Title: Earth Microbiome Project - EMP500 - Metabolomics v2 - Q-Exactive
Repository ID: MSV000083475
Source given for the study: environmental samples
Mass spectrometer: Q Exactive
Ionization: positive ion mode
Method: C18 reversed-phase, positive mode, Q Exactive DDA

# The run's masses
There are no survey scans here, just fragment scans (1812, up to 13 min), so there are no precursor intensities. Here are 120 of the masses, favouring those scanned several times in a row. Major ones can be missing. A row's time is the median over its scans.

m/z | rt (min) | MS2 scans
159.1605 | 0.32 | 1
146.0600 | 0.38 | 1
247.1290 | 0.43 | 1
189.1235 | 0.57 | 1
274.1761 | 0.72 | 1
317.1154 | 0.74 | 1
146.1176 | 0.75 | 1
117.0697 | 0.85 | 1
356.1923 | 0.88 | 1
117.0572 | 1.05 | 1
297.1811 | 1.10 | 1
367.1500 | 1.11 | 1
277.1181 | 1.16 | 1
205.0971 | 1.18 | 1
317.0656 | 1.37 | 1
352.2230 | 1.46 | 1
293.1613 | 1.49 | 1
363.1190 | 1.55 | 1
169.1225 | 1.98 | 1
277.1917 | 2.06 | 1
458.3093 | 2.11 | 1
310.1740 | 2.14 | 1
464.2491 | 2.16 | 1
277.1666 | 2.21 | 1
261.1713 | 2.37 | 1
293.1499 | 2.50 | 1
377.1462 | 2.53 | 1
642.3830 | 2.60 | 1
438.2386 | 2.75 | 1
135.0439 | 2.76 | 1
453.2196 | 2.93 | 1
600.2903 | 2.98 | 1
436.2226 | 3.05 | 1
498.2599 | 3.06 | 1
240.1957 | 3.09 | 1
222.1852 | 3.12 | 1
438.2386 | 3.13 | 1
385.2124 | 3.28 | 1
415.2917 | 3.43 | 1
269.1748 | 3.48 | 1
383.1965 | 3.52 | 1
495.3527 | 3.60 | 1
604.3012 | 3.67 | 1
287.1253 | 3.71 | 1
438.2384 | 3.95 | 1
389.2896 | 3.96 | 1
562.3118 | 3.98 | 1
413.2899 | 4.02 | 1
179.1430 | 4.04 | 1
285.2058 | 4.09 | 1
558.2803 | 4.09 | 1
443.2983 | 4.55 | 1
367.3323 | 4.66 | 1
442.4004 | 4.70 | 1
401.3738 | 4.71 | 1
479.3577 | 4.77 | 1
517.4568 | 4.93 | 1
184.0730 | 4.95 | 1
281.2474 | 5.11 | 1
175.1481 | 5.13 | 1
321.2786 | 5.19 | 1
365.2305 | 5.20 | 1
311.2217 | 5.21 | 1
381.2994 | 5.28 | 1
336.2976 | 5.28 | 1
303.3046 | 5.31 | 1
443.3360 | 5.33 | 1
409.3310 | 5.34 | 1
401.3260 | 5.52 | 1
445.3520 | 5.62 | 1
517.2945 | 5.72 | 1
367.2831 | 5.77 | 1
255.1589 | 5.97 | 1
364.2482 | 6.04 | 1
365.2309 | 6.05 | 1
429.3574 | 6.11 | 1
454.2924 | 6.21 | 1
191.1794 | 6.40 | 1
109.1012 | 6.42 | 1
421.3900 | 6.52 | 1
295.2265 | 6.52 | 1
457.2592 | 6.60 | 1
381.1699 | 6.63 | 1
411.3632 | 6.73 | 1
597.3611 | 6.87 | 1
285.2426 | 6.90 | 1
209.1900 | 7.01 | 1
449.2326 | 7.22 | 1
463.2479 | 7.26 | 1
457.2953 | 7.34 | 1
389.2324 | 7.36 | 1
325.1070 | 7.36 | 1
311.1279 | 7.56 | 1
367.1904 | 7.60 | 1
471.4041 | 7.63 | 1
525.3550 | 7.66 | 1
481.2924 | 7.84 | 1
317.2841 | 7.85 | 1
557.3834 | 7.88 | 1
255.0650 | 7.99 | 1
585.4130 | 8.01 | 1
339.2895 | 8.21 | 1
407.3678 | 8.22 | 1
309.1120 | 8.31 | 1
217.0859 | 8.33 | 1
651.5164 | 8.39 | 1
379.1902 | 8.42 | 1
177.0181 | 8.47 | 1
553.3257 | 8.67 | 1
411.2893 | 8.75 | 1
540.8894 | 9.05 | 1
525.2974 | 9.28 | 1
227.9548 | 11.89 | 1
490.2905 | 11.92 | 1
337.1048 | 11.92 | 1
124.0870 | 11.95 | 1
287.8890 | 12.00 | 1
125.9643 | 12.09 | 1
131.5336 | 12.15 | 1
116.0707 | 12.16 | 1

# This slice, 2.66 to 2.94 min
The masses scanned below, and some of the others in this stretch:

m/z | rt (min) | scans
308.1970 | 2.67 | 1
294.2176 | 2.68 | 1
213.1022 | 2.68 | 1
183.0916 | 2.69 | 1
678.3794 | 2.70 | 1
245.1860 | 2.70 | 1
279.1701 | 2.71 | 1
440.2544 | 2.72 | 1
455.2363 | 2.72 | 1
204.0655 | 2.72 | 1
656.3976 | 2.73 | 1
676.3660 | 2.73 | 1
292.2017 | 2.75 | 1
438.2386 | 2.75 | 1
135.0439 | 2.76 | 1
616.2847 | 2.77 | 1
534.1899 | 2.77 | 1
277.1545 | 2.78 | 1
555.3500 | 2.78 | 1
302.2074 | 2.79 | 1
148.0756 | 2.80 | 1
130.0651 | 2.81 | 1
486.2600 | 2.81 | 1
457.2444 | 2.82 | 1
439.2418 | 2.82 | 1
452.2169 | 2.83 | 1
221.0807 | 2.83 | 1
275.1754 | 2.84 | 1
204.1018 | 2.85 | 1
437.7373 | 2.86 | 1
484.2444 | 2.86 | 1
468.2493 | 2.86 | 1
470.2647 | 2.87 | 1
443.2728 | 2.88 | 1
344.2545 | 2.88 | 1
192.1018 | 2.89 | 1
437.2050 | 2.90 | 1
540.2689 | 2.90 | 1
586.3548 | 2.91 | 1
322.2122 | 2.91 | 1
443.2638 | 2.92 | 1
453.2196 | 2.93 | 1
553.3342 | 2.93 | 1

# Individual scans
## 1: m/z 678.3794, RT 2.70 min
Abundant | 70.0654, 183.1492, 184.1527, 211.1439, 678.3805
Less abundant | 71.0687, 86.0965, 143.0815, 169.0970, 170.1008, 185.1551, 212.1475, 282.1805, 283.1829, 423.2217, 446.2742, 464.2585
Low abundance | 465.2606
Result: Fragments with one fitting formula: 169.0970 C8H13N2O2+, 143.0815 C6H11N2O2+, 86.0965 C5H12N+, 70.0654 C4H8N+. Possible markers: 86.0965 (leucine or isoleucine immonium), 70.0654 (proline immonium). No confident formula. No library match.

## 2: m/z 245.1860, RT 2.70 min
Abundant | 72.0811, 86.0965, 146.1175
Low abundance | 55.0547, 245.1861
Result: C12H25N2O3+; most likely C12H24N2O3 as [M+H]+. No structure assigned. Class: Carboxylic acids and derivatives.
Peak formulas, by exact mass:
  55.0547 C4H7+
  72.0811 C4H10N+
  86.0965 C5H12N+
  146.1175 C7H16NO2+
  245.1861 C12H25N2O3+ (precursor)

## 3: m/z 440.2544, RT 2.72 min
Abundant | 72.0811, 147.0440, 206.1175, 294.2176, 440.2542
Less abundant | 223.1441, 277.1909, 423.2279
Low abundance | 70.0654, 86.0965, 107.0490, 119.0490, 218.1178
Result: The ion is C25H34N3O4+. Class: Cinnamic acids and derivatives.
Peak formulas, by exact mass:
  70.0654 C4H8N+
  72.0811 C4H10N+
  86.0965 C5H12N+
  107.0490 C7H7O+
  119.0490 C8H7O+
  147.0440 C9H7O2+
  206.1175 C12H16NO2+
  218.1178 C13H16NO2+
  223.1441 C12H19N2O2+
  277.1909 C16H25N2O2+
  294.2176 C16H28N3O2+
  423.2279 C25H31N2O4+
  440.2542 C25H34N3O4+ (precursor)

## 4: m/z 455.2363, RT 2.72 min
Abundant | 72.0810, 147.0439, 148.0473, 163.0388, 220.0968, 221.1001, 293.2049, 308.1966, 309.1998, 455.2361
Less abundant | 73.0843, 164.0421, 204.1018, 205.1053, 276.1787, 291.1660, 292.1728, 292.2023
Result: Fragments with one fitting formula: 72.0810 C4H10N+. No confident formula. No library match.

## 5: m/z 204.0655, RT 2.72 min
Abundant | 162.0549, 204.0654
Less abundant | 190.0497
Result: C11H10NO3+; most likely C11H9NO3 as [M+H]+. No structure assigned. Class: Quinolines and derivatives.
Peak formulas, by exact mass:
  162.0549 C9H8NO2+
  190.0497 C10H8NO3+
  204.0654 C11H10NO3+ (precursor)

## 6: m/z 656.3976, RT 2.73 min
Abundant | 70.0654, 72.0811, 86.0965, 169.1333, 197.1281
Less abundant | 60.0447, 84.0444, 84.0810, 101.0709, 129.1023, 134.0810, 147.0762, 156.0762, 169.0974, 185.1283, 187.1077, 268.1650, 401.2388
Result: Tentative composition C30H54N7O9+.
Peak formulas, by exact mass:
  60.0447 C2H6NO+
  70.0654 C4H8N+
  72.0811 C4H10N+
  84.0444 C4H6NO+
  84.0810 C5H10N+
  86.0965 C5H12N+
  101.0709 C4H9N2O+
  129.1023 C6H13N2O+
  134.0810 C5H12NO3+
  147.0762 C5H11N2O3+
  156.0762 C6H10N3O2+
  169.0974 C8H13N2O2+
  169.1333 C9H17N2O+
  185.1283 C9H17N2O2+
  187.1077 C8H15N2O3+
  197.1281 C10H17N2O2+
  268.1650 C13H22N3O3+
  401.2388 C18H33N4O6+

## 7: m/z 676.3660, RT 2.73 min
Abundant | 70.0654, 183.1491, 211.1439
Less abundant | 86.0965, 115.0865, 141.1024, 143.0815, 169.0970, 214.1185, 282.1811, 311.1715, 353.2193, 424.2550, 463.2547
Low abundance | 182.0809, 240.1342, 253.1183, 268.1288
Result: Fragments with one fitting formula: 169.0970 C8H13N2O2+, 143.0815 C6H11N2O2+, 141.1024 C7H13N2O+, 115.0865 C5H11N2O+, 86.0965 C5H12N+, 70.0654 C4H8N+. Possible markers: 86.0965 (leucine or isoleucine immonium), 70.0654 (proline immonium). No confident formula. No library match.

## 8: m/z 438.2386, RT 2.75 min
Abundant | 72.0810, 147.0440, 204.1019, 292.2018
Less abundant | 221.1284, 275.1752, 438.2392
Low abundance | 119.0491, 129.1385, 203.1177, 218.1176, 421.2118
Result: Formula C25H31N3O4, ion [M+H]+. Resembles Dicoumaroyl Spermidine (O=C(C=Cc1ccc(O)cc1)NCCCCNCCCNC(=O)C=Cc1ccc(O)cc1) but not peak for peak; possibly an isomer. (Benzenoids > Benzene and substituted derivatives).
Peak formulas, by exact mass:
  72.0810 C4H10N+
  119.0491 C8H7O+
  129.1385 C7H17N2+
  147.0440 C9H7O2+
  203.1177 C12H15N2O+
  204.1019 C12H14NO2+
  221.1284 C12H17N2O2+
  275.1752 C16H23N2O2+
  292.2018 C16H26N3O2+
  421.2118 C25H29N2O4+
  438.2392 C25H32N3O4+ (precursor)

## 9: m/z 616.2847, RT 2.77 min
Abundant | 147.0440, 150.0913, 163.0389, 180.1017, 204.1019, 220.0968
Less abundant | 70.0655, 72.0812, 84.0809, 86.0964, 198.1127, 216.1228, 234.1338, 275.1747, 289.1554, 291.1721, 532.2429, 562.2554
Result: C31H42N3O10+; most likely C31H41N3O10 as [M+H]+. No structure assigned.
Peak formulas, by exact mass:
  70.0655 C4H8N+
  72.0812 C4H10N+
  84.0809 C5H10N+
  86.0964 C5H12N+
  147.0440 C9H7O2+
  150.0913 C9H12NO+
  163.0389 C9H7O3+
  180.1017 C10H14NO2+
  198.1127 C10H16NO3+
  204.1019 C12H14NO2+
  216.1228 C10H18NO4+
  220.0968 C12H14NO3+
  234.1338 C10H20NO5+
  275.1747 C16H23N2O2+
  289.1554 C16H21N2O3+
  291.1721 C19H21N3+•
  532.2429 C30H34N3O6+
  562.2554 C31H36N3O7+
Chance of each structure for C31H41N3O10 [M+H]+:
  O=C(C=Cc1ccc(O)cc1)NCCCN(CCCCNCC(=O)C(O)C(O)C(O)CO)C(=O)C=Cc1ccc(O)c(O)c1 (in silico): 12%
  other: 88%

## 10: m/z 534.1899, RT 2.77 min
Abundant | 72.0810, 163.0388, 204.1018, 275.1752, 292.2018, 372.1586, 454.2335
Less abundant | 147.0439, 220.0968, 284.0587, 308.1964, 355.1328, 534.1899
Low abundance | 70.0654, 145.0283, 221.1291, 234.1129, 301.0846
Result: C25H32N3O8S+; most likely C25H31N3O8S as [M+H]+. No structure assigned.
Peak formulas, by exact mass:
  70.0654 C4H8N+
  72.0810 C4H10N+
  145.0283 C9H5O2+
  147.0439 C9H7O2+
  163.0388 C9H7O3+
  204.1018 C12H14NO2+
  220.0968 C12H14NO3+
  221.1291 C12H17N2O2+
  234.1129 C13H16NO3+
  275.1752 C16H23N2O2+
  284.0587 C12H14NO5S+
  292.2018 C16H26N3O2+
  301.0846 C12H17N2O5S+
  308.1964 C16H26N3O3+
  454.2335 C25H32N3O5+
  534.1899 C25H32N3O8S+ (precursor)
Chance of each structure for C25H31N3O8S [M+H]+:
  O=C(C=Cc1ccc(O)c(O)c1)NCCCCNCCCNC(=O)C=Cc1ccc(OS(=O)(=O)O)cc1 (in silico): 7%
  O=C(C=Cc1ccc(OS(=O)(=O)O)cc1)NCCCCNCCCNC(=O)C=Cc1ccc(O)c(O)c1 (in silico): 3%
  other: 90%

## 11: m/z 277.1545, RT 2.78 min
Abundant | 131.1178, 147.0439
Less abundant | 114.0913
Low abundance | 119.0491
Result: C15H21N2O3+; most likely C15H20N2O3 as [M+H]+. No structure assigned. Class: Cinnamic acids and derivatives.
Peak formulas, by exact mass:
  114.0913 C6H12NO+
  119.0491 C8H7O+
  131.1178 C6H15N2O+
  147.0439 C9H7O2+
Chance of each structure for C15H20N2O3 [M+H]+:
  CC(=O)NCCCCNC(=O)C=Cc1ccc(O)cc1 (in silico): 23%
  other: 77%

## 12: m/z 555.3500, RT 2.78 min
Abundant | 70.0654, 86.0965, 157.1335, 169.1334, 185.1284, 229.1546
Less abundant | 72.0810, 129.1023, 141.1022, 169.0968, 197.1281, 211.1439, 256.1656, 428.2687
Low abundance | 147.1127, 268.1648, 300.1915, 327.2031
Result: C26H47N6O7+; most likely C26H46N6O7 as [M+H]+. No structure assigned.
Peak formulas, by exact mass:
  70.0654 C4H8N+
  72.0810 C4H10N+
  86.0965 C5H12N+
  129.1023 C6H13N2O+
  141.1022 C7H13N2O+
  147.1127 C6H15N2O2+
  157.1335 C8H17N2O+
  169.0968 C8H13N2O2+
  169.1334 C9H17N2O+
  185.1284 C9H17N2O2+
  197.1281 C10H17N2O2+
  211.1439 C11H19N2O2+
  229.1546 C11H21N2O3+
  256.1656 C12H22N3O3+
  268.1648 C13H22N3O3+
  300.1915 C14H26N3O4+
  327.2031 C15H27N4O4+

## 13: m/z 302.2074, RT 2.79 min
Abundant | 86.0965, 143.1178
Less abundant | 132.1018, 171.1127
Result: C14H28N3O4+; most likely C14H27N3O4 as [M+H]+. No structure assigned.
Peak formulas, by exact mass:
  86.0965 C5H12N+
  132.1018 C6H14NO2+
  143.1178 C7H15N2O+
  171.1127 C8H15N2O2+
Chance of each structure for C14H27N3O4 [M+H]+:
  Gly-Ile-Ile, CCC(C)C(NC(=O)C(NC(=O)CN)C(C)CC)C(=O)O: 17%
  Gly-Leu-Ile, CCC(C)C(NC(=O)C(CC(C)C)NC(=O)CN)C(=O)O: 5%
  Gly-Ile-Leu, CCC(C)C(NC(=O)CN)C(=O)NC(CC(C)C)C(=O)O: 4%
  other: 74%

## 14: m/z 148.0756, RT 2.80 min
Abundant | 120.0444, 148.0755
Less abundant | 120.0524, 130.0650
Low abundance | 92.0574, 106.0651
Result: The ion is C9H10NO+.
Peak formulas, by exact mass:
  106.0651 C7H8N+
  120.0444 C7H6NO+
  130.0650 C9H8N+
  148.0755 C9H10NO+ (precursor)
Chance of each structure for C9H9NO [M+H]+:
  1-(2-aminophenyl)prop-2-en-1-one, C=CC(=O)c1ccccc1N: 19%
  other: 81%

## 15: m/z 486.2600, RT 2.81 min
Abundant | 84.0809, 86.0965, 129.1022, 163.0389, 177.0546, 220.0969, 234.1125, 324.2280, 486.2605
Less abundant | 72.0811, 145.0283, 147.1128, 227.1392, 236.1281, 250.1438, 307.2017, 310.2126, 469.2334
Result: C26H36N3O6+; most likely C26H35N3O6 as [M+H]+. No structure assigned.
Peak formulas, by exact mass:
  72.0811 C4H10N+
  84.0809 C5H10N+
  86.0965 C5H12N+
  129.1022 C6H13N2O+
  145.0283 C9H5O2+
  147.1128 C6H15N2O2+
  163.0389 C9H7O3+
  177.0546 C10H9O3+
  220.0969 C12H14NO3+
  227.1392 C11H19N2O3+
  234.1125 C13H16NO3+
  236.1281 C13H18NO3+
  250.1438 C14H20NO3+
  307.2017 C17H27N2O3+
  310.2126 C16H28N3O3+
  324.2280 C17H30N3O3+
  469.2334 C26H33N2O6+
  486.2605 C26H36N3O6+ (precursor)
Chance of each structure for C26H35N3O6 [M+H]+:
  COc1cc(C=CC(=O)NCCCNCCCCNC(=O)CCc2ccc(O)c(O)c2)ccc1O (in silico): 13%
  COc1cc(CCC(=O)NCCCCNCCCNC(=O)C=Cc2ccc(O)c(O)c2)ccc1O (in silico): 4%
  COc1cc(C=CC(=O)N(CCCCNCCCN)C(=O)CCc2ccc(O)c(O)c2)ccc1O (in silico): 3%
  other: 80%

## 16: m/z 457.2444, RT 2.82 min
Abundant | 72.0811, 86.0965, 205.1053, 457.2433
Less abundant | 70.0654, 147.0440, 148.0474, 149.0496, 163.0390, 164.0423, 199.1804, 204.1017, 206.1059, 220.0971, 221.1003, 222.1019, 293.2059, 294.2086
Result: Tentative composition C24H33N4O5+.
Peak formulas, by exact mass:
  70.0654 C4H8N+
  72.0811 C4H10N+
  86.0965 C5H12N+
  147.0440 C9H7O2+
  163.0390 C9H7O3+
  199.1804 C11H23N2O+
  204.1017 C12H14NO2+
  206.1059 C11H14N2O2+•
  220.0971 C12H14NO3+
  222.1019 C14H12N3+
  294.2086 C20H26N2+•
  457.2433 C24H33N4O5+ (precursor)

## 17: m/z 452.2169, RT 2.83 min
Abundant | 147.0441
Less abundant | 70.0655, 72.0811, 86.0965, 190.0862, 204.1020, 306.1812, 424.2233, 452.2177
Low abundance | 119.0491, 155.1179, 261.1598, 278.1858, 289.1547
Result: Fragments with one fitting formula: 155.1179 C8H15N2O+, 86.0965 C5H12N+, 72.0811 C4H10N+, 70.0655 C4H8N+. Candidate ion formulas, none certain: C25H30N3O5+ 0.20. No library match.

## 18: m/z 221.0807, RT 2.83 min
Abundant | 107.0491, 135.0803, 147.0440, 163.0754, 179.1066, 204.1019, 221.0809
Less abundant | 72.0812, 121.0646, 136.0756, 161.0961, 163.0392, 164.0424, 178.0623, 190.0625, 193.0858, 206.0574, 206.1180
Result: The ion is C12H13O4+.
Peak formulas, by exact mass:
  107.0491 C7H7O+
  121.0646 C8H9O+
  135.0803 C9H11O+
  147.0440 C9H7O2+
  163.0392 C9H7O3+
  163.0754 C10H11O2+
  178.0623 C10H10O3+•
  190.0625 C11H10O3+•
  193.0858 C11H13O3+
  206.0574 C11H10O4+•
  221.0809 C12H13O4+ (precursor)

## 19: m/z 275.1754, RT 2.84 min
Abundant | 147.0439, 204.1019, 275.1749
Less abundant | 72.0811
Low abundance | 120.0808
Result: Tentative composition C16H23N2O2+.
Peak formulas, by exact mass:
  72.0811 C4H10N+
  120.0808 C8H10N+
  147.0439 C9H7O2+
  204.1019 C12H14NO2+
  275.1749 C16H23N2O2+ (precursor)

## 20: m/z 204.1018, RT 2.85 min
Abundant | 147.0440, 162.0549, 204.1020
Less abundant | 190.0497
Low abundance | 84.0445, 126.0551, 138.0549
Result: The ion is C12H14NO2+.
Peak formulas, by exact mass:
  84.0445 C4H6NO+
  126.0551 C6H8NO2+
  138.0549 C7H8NO2+
  147.0440 C9H7O2+
  162.0549 C9H8NO2+
  204.1020 C12H14NO2+ (precursor)

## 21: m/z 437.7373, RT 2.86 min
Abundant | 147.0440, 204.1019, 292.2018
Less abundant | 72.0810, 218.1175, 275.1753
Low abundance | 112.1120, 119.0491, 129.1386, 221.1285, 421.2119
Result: Fragments with one fitting formula: 129.1386 C7H17N2+, 72.0810 C4H10N+. No confident formula. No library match.

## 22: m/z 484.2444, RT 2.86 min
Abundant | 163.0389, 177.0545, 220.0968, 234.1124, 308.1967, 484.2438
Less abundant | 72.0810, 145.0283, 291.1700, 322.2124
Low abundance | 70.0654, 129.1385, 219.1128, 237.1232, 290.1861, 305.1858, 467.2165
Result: C26H33N3O6, [M+H]+: Caffeoyl,feruloyl-spermidine or an isomer (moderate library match). C(CCCNC(=O)C=Cc1ccc(O)c(OC)c1)NCCCNC(=O)C=Cc1ccc(O)c(O)c1.
Peak formulas, by exact mass:
  163.0389 C9H7O3+
  177.0545 C10H9O3+
  220.0968 C12H14NO3+
  291.1700 C16H23N2O3+
  308.1967 C16H26N3O3+
  322.2124 C17H28N3O3+
  484.2438 C26H34N3O6+ (precursor)

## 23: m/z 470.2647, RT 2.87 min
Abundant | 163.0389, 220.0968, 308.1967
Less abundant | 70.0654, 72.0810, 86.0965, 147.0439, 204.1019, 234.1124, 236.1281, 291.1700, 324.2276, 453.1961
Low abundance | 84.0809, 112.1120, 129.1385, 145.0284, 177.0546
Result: C26H36N3O5+; most likely C26H35N3O5 as [M+H]+. No structure assigned.
Peak formulas, by exact mass:
  70.0654 C4H8N+
  72.0810 C4H10N+
  84.0809 C5H10N+
  86.0965 C5H12N+
  112.1120 C7H14N+
  129.1385 C7H17N2+
  145.0284 C9H5O2+
  147.0439 C9H7O2+
  163.0389 C9H7O3+
  177.0546 C10H9O3+
  204.1019 C12H14NO2+
  220.0968 C12H14NO3+
  234.1124 C13H16NO3+
  236.1281 C13H18NO3+
  291.1700 C16H23N2O3+
  308.1967 C16H26N3O3+
  324.2276 C17H30N3O3+

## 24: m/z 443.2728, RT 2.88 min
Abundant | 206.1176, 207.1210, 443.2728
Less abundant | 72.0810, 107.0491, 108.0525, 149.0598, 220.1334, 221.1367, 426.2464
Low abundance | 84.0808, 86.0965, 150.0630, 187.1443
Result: Mass differences fit NH3 to 426.2464. Fragments with one fitting formula: 107.0491 C7H7O+, 72.0810 C4H10N+. No confident formula. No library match.

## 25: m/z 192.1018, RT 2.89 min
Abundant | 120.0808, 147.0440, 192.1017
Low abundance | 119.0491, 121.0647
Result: The ion is C11H14NO2+.
Peak formulas, by exact mass:
  119.0491 C8H7O+
  120.0808 C8H10N+
  121.0647 C8H9O+
  147.0440 C9H7O2+
  192.1017 C11H14NO2+ (precursor)

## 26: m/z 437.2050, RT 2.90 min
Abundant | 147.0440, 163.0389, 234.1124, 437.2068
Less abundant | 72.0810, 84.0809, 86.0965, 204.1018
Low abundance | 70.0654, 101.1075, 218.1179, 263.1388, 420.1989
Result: Fragments with one fitting formula: 101.1075 C5H13N2+, 86.0965 C5H12N+, 84.0809 C5H10N+, 72.0810 C4H10N+, 70.0654 C4H8N+. Candidate ion formulas, none certain: C23H30N2NaO5+ 0.09. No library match.

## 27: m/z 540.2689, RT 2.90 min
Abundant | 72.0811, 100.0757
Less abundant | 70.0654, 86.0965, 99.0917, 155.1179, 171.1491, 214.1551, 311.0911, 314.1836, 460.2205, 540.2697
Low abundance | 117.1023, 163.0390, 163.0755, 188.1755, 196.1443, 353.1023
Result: C29H38N3O7+; most likely C29H37N3O7 as [M+H]+. No structure assigned.
Peak formulas, by exact mass:
  70.0654 C4H8N+
  72.0811 C4H10N+
  86.0965 C5H12N+
  99.0917 C5H11N2+
  100.0757 C5H10NO+
  117.1023 C5H13N2O+
  155.1179 C8H15N2O+
  163.0390 C9H7O3+
  163.0755 C10H11O2+
  171.1491 C9H19N2O+
  188.1755 C9H22N3O+
  196.1443 C10H18N3O+
  214.1551 C10H20N3O2+
  311.0911 C18H15O5+
  353.1023 C20H17O6+
  460.2205 C24H32N2O7+•
  540.2697 C29H38N3O7+ (precursor)

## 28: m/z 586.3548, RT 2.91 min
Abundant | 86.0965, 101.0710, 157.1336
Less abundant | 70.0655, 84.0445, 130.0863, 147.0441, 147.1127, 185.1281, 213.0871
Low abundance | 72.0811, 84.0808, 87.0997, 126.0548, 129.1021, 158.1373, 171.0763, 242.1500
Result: Fragments with one fitting formula: 171.0763 C7H11N2O3+, 157.1336 C8H17N2O+, 147.1127 C6H15N2O2+, 130.0863 C6H12NO2+, 129.1021 C6H13N2O+, 126.0548 C6H8NO2+, 101.0710 C4H9N2O+, 86.0965 C5H12N+, 84.0808 C5H10N+, 84.0445 C4H6NO+, 72.0811 C4H10N+, 70.0655 C4H8N+. Possible markers: 86.0965 (leucine or isoleucine immonium), 84.0445 (glutamate or glutamine fragment), 70.0655 (proline immonium). No confident formula. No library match.

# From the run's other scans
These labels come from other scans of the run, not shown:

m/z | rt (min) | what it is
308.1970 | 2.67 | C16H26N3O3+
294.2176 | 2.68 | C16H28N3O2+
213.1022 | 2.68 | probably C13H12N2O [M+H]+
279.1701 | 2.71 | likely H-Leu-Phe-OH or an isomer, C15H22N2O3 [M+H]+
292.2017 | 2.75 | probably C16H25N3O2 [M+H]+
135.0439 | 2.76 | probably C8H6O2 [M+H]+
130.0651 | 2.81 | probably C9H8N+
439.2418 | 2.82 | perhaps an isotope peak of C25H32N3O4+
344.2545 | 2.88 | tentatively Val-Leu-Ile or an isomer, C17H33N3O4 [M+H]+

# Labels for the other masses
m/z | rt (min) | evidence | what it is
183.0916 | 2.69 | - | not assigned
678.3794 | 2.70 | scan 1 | not assigned
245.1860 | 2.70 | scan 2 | probably C12H24N2O3 [M+H]+
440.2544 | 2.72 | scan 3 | C25H34N3O4+
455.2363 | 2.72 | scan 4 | not assigned
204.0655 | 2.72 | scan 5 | probably C11H9NO3 [M+H]+
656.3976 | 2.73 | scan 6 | tentatively C30H54N7O9+
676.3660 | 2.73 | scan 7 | not assigned
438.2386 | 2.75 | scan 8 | tentatively Dicoumaroyl Spermidine or an isomer, C25H31N3O4 [M+H]+
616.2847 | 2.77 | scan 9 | probably C31H41N3O10 [M+H]+
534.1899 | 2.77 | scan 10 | probably C25H31N3O8S [M+H]+
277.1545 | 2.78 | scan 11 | probably C15H20N2O3 [M+H]+
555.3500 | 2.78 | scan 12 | probably C26H46N6O7 [M+H]+
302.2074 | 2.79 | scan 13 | probably C14H27N3O4 [M+H]+
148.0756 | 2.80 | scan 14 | C9H10NO+
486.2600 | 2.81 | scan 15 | probably C26H35N3O6 [M+H]+
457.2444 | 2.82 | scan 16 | tentatively C24H33N4O5+
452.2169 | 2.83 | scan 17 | not assigned
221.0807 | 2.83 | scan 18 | C12H13O4+
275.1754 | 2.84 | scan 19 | tentatively C16H23N2O2+
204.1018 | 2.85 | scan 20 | C12H14NO2+
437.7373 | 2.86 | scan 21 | not assigned
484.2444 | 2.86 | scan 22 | tentatively Caffeoyl,feruloyl-spermidine or an isomer, C26H33N3O6 [M+H]+
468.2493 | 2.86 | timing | probably [M+H-H2O]+ of the molecule that gives 486.2600 (C26H35N3O6)
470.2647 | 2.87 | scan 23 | probably C26H35N3O5 [M+H]+
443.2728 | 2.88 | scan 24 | not assigned
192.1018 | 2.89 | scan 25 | C11H14NO2+
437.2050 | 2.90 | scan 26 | not assigned
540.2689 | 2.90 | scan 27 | probably C29H37N3O7 [M+H]+
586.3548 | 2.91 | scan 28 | not assigned
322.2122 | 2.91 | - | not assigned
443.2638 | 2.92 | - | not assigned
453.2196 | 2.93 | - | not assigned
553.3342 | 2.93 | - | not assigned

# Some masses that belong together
- At 2.81 min, 2 masses probably come from one molecule, C26H35N3O6: 486.2600 [M+H]+ and 468.2493 [M+H-H2O]+.